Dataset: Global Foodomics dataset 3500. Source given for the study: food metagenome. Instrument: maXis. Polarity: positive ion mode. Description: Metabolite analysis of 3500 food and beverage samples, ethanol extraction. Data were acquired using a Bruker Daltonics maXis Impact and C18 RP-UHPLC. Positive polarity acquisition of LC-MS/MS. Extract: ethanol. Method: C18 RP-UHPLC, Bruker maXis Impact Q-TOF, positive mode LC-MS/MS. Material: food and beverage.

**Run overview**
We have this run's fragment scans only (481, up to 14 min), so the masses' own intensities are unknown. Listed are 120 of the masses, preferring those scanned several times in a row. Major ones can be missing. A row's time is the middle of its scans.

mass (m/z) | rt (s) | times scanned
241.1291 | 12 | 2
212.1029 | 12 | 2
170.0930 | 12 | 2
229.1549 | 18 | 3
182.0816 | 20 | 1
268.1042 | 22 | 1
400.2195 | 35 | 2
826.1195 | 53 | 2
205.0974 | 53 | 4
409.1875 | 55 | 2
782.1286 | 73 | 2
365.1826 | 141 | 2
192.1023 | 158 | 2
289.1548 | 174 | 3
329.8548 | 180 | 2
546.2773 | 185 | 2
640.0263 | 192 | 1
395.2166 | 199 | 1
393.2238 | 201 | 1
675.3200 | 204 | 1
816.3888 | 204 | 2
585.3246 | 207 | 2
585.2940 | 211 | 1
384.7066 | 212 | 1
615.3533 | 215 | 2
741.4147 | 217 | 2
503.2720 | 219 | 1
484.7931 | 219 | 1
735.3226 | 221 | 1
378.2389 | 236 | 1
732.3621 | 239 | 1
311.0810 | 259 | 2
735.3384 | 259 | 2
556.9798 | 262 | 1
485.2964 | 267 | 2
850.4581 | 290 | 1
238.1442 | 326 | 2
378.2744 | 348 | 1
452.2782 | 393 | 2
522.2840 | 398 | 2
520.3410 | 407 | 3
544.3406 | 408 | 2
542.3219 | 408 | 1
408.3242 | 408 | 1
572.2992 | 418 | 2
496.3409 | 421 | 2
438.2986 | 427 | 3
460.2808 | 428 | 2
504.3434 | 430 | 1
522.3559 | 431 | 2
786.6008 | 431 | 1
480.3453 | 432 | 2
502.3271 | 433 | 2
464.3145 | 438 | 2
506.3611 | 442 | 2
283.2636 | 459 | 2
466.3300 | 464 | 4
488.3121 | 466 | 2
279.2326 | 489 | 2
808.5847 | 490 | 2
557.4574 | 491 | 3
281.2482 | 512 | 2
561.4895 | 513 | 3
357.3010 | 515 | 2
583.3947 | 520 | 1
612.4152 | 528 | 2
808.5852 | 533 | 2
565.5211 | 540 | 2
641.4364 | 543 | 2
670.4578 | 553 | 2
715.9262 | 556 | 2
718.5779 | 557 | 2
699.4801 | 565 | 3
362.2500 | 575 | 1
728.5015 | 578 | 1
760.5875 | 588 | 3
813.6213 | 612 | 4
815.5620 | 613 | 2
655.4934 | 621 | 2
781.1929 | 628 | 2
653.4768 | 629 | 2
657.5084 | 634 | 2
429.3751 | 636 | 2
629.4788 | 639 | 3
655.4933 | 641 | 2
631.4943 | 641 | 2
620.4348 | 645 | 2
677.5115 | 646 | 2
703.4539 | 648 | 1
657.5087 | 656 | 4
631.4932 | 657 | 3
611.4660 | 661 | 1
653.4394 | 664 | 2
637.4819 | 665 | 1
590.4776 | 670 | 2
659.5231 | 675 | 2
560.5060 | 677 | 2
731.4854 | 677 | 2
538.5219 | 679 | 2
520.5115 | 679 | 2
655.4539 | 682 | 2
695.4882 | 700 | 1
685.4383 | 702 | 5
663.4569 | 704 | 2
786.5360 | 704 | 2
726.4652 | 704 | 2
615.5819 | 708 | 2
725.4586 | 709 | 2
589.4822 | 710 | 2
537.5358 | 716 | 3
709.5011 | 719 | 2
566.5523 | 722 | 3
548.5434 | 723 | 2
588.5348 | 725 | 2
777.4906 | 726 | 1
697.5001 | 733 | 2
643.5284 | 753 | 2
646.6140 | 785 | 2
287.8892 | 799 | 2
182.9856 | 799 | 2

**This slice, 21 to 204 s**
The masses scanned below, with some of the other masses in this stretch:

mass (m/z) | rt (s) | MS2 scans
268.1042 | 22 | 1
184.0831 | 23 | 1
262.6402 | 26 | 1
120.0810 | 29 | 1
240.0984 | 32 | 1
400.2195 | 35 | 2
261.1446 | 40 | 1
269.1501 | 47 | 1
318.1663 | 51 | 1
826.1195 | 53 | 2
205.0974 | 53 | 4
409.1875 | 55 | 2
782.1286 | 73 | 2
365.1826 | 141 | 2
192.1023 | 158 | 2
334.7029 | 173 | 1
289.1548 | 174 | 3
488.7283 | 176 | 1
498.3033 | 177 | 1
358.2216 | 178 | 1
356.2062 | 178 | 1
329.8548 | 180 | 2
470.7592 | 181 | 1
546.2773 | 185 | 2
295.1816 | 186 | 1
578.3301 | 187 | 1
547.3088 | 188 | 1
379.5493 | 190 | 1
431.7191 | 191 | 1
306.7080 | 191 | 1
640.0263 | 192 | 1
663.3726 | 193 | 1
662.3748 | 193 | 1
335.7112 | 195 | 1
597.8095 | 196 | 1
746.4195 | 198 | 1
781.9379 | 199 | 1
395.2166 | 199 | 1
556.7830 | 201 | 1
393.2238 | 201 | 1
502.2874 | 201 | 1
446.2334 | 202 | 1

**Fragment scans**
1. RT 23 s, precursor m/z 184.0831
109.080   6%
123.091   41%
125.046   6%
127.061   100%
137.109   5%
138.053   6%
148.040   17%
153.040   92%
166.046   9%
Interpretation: Tentative composition C6H10N5O2+. This ion alone may not settle the call.
Peaks: 125.046 = C4H5N4O+ loss of C2H5NO; 127.061 = C4H7N4O+ loss of C2H3NO; 153.040 = C5H5N4O2+ loss of CH5N

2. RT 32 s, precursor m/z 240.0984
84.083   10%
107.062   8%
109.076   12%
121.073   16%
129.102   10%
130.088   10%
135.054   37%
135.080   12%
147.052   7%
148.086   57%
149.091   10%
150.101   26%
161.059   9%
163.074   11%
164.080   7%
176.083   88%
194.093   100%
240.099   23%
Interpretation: Tentative composition C10H14N3O4+. This ion alone may not settle the call.
Peaks: 109.076 = C6H9N2+ loss of C4H5NO4; 176.083 = C9H10N3O+ loss of CH2O2 + H2O; 194.093 = C9H12N3O2+ loss of CH2O2; 240.099 = precursor

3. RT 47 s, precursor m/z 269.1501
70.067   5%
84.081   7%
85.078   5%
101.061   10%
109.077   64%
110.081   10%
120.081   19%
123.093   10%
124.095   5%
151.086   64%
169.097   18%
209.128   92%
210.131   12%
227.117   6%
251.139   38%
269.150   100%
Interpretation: Tentative composition C13H21N2O4+. This ion alone may not settle the call.

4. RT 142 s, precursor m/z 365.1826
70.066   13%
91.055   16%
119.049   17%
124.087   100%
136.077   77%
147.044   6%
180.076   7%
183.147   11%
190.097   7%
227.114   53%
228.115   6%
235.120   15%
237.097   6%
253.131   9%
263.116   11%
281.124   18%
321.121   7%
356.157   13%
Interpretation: Fragments with one fitting formula: 136.077 C8H10NO+, 124.087 C6H10N3+. Often a marker: 136.077 (tyrosine immonium); isomers are possible.

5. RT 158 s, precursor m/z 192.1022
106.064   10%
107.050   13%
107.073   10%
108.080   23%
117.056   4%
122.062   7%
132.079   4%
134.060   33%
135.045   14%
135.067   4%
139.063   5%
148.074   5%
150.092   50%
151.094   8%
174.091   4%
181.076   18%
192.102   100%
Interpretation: Ion formula C11H14NO2+; adduct and structure open. This scan alone may not settle the call.
Peaks: 107.050 = C7H7O+ loss of C4H7NO; 107.073 = C7H9N+•; 134.060 = C8H8NO+ loss of C3H6O; 135.045 = C8H7O2+ loss of C3H7N; 150.092 = C9H12NO+ loss of C2H2O; 192.102 = precursor

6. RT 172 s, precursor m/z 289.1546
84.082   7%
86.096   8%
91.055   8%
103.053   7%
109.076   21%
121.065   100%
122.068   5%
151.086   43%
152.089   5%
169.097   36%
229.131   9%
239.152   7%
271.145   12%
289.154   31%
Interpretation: Mass differences fit H2O to 271.145. Fragments with one fitting formula: 109.076 C6H9N2+, 91.055 C7H7+.

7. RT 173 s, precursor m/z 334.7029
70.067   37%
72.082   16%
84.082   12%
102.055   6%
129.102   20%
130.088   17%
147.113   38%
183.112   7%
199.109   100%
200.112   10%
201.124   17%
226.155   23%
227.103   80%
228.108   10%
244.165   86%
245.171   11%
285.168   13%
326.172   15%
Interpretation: Fragments with one fitting formula: 102.055 C4H8NO2+.

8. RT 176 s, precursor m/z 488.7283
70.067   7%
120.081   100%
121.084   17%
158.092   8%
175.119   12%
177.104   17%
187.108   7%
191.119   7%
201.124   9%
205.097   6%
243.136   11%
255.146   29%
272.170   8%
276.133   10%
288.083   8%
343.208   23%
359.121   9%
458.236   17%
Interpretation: Fragments with one fitting formula: 120.081 C8H10N+. Often a marker: 120.081 (phenylalanine immonium); isomers are possible.

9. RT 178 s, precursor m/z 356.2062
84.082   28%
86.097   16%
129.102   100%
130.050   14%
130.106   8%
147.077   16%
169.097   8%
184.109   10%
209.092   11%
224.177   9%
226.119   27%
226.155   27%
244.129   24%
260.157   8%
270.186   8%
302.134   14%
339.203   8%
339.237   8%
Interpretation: Fragments with one fitting formula: 147.077 C5H11N2O3+, 130.050 C5H8NO3+, 86.097 C5H12N+. Often a marker: 86.097 (leucine or isoleucine immonium); isomers are possible.

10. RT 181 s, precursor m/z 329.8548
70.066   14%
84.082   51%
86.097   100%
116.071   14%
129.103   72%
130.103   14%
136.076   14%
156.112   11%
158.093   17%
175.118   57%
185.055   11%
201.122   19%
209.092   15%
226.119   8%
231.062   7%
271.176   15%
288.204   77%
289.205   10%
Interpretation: Fragments with one fitting formula: 129.103 C6H13N2O+, 116.071 C5H10NO2+, 86.097 C5H12N+, 84.082 C5H10N+, 70.066 C4H8N+. Often a marker: 86.097 (leucine or isoleucine immonium), 84.082 (lysine or pipecolate immonium); isomers are possible.

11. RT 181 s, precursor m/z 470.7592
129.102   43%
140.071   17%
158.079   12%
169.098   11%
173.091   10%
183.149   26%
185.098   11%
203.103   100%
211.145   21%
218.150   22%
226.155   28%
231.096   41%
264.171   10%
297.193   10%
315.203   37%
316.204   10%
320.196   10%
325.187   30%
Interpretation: Fragments with one fitting formula: 169.098 C8H13N2O2+, 140.071 C7H10NO2+.

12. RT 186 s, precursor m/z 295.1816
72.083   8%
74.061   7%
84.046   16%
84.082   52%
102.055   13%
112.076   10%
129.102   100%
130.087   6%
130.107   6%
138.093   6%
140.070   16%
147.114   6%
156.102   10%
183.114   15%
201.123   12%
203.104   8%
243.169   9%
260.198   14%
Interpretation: Fragments with one fitting formula: 147.114 C6H15N2O2+, 138.093 C8H12NO+, 130.087 C6H12NO2+, 102.055 C4H8NO2+, 84.082 C5H10N+. Often a marker: 84.082 (lysine or pipecolate immonium); isomers are possible. Ranked ion formulas (unconfirmed): C19H23N2O+, score 0.36.

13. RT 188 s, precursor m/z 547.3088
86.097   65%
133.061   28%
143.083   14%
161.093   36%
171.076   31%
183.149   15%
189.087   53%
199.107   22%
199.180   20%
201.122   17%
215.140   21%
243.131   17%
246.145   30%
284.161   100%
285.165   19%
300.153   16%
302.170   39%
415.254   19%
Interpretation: Ion C23H43N6O9+, likely [M+H]+ of C23H42N6O9; structure open.
Peaks: 86.097 = C5H12N+; 133.061 = C4H9N2O3+; 143.083 = C6H11N2O2+; 161.093 = C6H13N2O3+; 171.076 = C7H11N2O3+; 199.107 = C7H13N5O2+•; 215.140 = C10H19N2O3+; 243.131 = C6H19N4O6+; 246.145 = C10H20N3O4+; 300.153 = C8H22N5O7+; 302.170 = C11H22N6O4+•; 415.254 = C14H35N6O8+ loss of C9H8O

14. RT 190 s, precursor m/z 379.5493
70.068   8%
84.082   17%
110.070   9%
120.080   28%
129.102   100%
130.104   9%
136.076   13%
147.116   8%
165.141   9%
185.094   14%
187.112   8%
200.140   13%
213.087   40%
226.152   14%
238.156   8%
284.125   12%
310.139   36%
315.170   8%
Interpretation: Fragments with one fitting formula: 136.076 C8H10NO+.

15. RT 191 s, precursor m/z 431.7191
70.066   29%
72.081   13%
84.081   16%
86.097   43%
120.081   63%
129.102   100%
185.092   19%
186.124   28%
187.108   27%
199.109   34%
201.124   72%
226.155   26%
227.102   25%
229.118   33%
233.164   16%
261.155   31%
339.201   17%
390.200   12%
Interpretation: Fragments with one fitting formula: 120.081 C8H10N+, 86.097 C5H12N+, 84.081 C5H10N+, 72.081 C4H10N+. Often a marker: 120.081 (phenylalanine immonium), 86.097 (leucine or isoleucine immonium), 84.081 (lysine or pipecolate immonium); isomers are possible.

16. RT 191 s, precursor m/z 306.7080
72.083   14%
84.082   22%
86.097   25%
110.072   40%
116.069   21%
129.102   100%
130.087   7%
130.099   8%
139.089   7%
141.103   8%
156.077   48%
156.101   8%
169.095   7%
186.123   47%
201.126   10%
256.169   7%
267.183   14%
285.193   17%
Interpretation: Fragments with one fitting formula: 86.097 C5H12N+, 84.082 C5H10N+. Often a marker: 86.097 (leucine or isoleucine immonium), 84.082 (lysine or pipecolate immonium); isomers are possible.

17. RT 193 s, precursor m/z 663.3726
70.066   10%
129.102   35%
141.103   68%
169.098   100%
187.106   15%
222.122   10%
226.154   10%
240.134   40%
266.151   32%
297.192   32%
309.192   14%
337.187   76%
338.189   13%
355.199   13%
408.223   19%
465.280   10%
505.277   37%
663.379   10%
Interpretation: Fragments with one fitting formula: 169.098 C8H13N2O2+, 141.103 C7H13N2O+.

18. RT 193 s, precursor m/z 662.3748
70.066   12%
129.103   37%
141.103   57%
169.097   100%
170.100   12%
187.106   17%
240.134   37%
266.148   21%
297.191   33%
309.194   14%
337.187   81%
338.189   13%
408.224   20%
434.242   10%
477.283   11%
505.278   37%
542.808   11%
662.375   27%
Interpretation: Fragments with one fitting formula: 141.103 C7H13N2O+, 129.103 C6H13N2O+.

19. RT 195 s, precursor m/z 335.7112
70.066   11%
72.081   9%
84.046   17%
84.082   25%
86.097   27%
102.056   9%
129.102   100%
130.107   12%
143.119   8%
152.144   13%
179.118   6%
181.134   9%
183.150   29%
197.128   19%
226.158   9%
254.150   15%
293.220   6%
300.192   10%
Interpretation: Fragments with one fitting formula: 86.097 C5H12N+, 72.081 C4H10N+. Often a marker: 86.097 (leucine or isoleucine immonium); isomers are possible.

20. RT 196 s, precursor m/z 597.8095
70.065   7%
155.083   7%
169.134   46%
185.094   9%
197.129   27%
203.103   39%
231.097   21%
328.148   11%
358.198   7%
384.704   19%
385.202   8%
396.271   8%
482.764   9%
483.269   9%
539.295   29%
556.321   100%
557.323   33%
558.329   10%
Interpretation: Fragments with one fitting formula: 70.065 C4H8N+.

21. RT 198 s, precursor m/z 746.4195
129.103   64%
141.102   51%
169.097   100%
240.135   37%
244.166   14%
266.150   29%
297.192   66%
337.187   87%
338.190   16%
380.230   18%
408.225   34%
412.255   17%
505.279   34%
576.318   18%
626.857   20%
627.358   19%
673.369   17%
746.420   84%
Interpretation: Fragments with one fitting formula: 129.103 C6H13N2O+.

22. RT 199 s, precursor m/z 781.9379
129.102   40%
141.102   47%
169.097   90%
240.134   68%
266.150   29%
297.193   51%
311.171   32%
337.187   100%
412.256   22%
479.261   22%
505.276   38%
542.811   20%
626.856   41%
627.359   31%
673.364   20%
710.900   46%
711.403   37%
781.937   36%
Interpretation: Not annotated.

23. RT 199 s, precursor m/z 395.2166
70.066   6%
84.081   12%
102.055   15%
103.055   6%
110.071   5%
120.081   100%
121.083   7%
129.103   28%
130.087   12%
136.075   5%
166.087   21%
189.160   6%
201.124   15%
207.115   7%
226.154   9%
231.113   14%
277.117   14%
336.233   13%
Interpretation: Fragments with one fitting formula: 130.087 C6H12NO2+, 129.103 C6H13N2O+, 120.081 C8H10N+, 84.081 C5H10N+. Often a marker: 120.081 (phenylalanine immonium); isomers are possible. Ranked ion formulas (unconfirmed): C19H28N6NaO2+, score 0.34.

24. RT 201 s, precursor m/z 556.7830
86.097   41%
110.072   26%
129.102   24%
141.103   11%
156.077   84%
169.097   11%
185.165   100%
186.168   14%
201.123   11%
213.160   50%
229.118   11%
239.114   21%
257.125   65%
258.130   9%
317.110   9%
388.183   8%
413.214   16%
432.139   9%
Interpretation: Fragments with one fitting formula: 141.103 C7H13N2O+, 110.072 C5H8N3+, 86.097 C5H12N+. Often a marker: 110.072 (histidine immonium), 86.097 (leucine or isoleucine immonium); isomers are possible.

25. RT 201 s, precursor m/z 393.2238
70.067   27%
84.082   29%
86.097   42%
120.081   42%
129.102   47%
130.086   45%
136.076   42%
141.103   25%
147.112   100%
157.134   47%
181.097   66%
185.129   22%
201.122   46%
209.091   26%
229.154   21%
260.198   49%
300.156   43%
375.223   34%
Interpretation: Fragments with one fitting formula: 157.134 C8H17N2O+, 136.076 C8H10NO+, 120.081 C8H10N+, 86.097 C5H12N+. Often a marker: 136.076 (tyrosine immonium), 120.081 (phenylalanine immonium), 86.097 (leucine or isoleucine immonium); isomers are possible.

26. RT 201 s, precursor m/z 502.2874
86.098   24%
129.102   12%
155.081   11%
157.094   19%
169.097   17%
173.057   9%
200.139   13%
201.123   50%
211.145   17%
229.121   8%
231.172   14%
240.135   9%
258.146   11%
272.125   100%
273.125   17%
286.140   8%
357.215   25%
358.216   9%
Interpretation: Ion C22H40N5O8+, likely [M+H]+ of C22H39N5O8; structure open. This scan alone may not settle the call.
Peaks: 86.098 = C5H12N+; 129.102 = C6H13N2O+; 155.081 = C7H11N2O2+; 169.097 = C8H13N2O2+; 173.057 = C6H9N2O4+; 201.123 = C9H17N2O3+; 211.145 = C11H19N2O2+; 231.172 = C11H23N2O3+; 240.135 = C11H18N3O3+; 258.146 = C11H20N3O4+; 272.125 = C11H18N3O5+; 286.140 = C12H20N3O5+; 357.215 = C16H29N4O5+ loss of C6H11NO3

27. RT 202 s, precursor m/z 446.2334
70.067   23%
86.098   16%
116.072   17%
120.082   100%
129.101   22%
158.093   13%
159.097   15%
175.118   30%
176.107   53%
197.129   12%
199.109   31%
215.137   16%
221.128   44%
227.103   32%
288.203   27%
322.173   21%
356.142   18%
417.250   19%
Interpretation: Fragments with one fitting formula: 158.093 C6H12N3O2+, 120.082 C8H10N+. Often a marker: 120.082 (phenylalanine immonium); isomers are possible.

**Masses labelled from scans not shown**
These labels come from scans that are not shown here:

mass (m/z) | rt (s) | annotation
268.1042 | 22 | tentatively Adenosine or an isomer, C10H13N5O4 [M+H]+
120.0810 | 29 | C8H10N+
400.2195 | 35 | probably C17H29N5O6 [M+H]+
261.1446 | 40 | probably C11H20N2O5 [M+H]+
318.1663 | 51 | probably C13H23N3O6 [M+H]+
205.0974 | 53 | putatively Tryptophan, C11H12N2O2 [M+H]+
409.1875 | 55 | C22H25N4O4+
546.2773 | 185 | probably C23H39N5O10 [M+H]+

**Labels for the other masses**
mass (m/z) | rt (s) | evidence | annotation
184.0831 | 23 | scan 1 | tentatively C6H10N5O2+
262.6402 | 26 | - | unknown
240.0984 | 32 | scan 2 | tentatively C10H14N3O4+
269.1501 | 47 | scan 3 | tentatively C13H21N2O4+
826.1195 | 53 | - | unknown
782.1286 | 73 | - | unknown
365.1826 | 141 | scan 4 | unknown
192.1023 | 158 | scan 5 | probably C11H14NO2+
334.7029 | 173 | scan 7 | unknown
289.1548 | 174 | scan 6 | unknown
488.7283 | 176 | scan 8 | unknown
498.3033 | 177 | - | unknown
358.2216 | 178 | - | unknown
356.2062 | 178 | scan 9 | unknown
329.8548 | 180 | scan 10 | unknown
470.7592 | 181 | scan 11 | unknown
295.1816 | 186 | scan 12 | unknown
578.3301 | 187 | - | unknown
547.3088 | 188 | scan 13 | probably C23H42N6O9 [M+H]+
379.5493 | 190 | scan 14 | unknown
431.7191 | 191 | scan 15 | unknown
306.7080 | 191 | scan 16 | unknown
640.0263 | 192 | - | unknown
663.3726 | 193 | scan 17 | unknown
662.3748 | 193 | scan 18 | unknown
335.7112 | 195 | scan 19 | unknown
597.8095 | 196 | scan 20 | unknown
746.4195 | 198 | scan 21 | unknown
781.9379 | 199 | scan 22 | unknown
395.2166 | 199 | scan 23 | unknown
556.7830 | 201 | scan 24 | unknown
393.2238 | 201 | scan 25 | unknown
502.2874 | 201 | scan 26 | probably C22H39N5O8 [M+H]+
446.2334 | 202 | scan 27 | unknown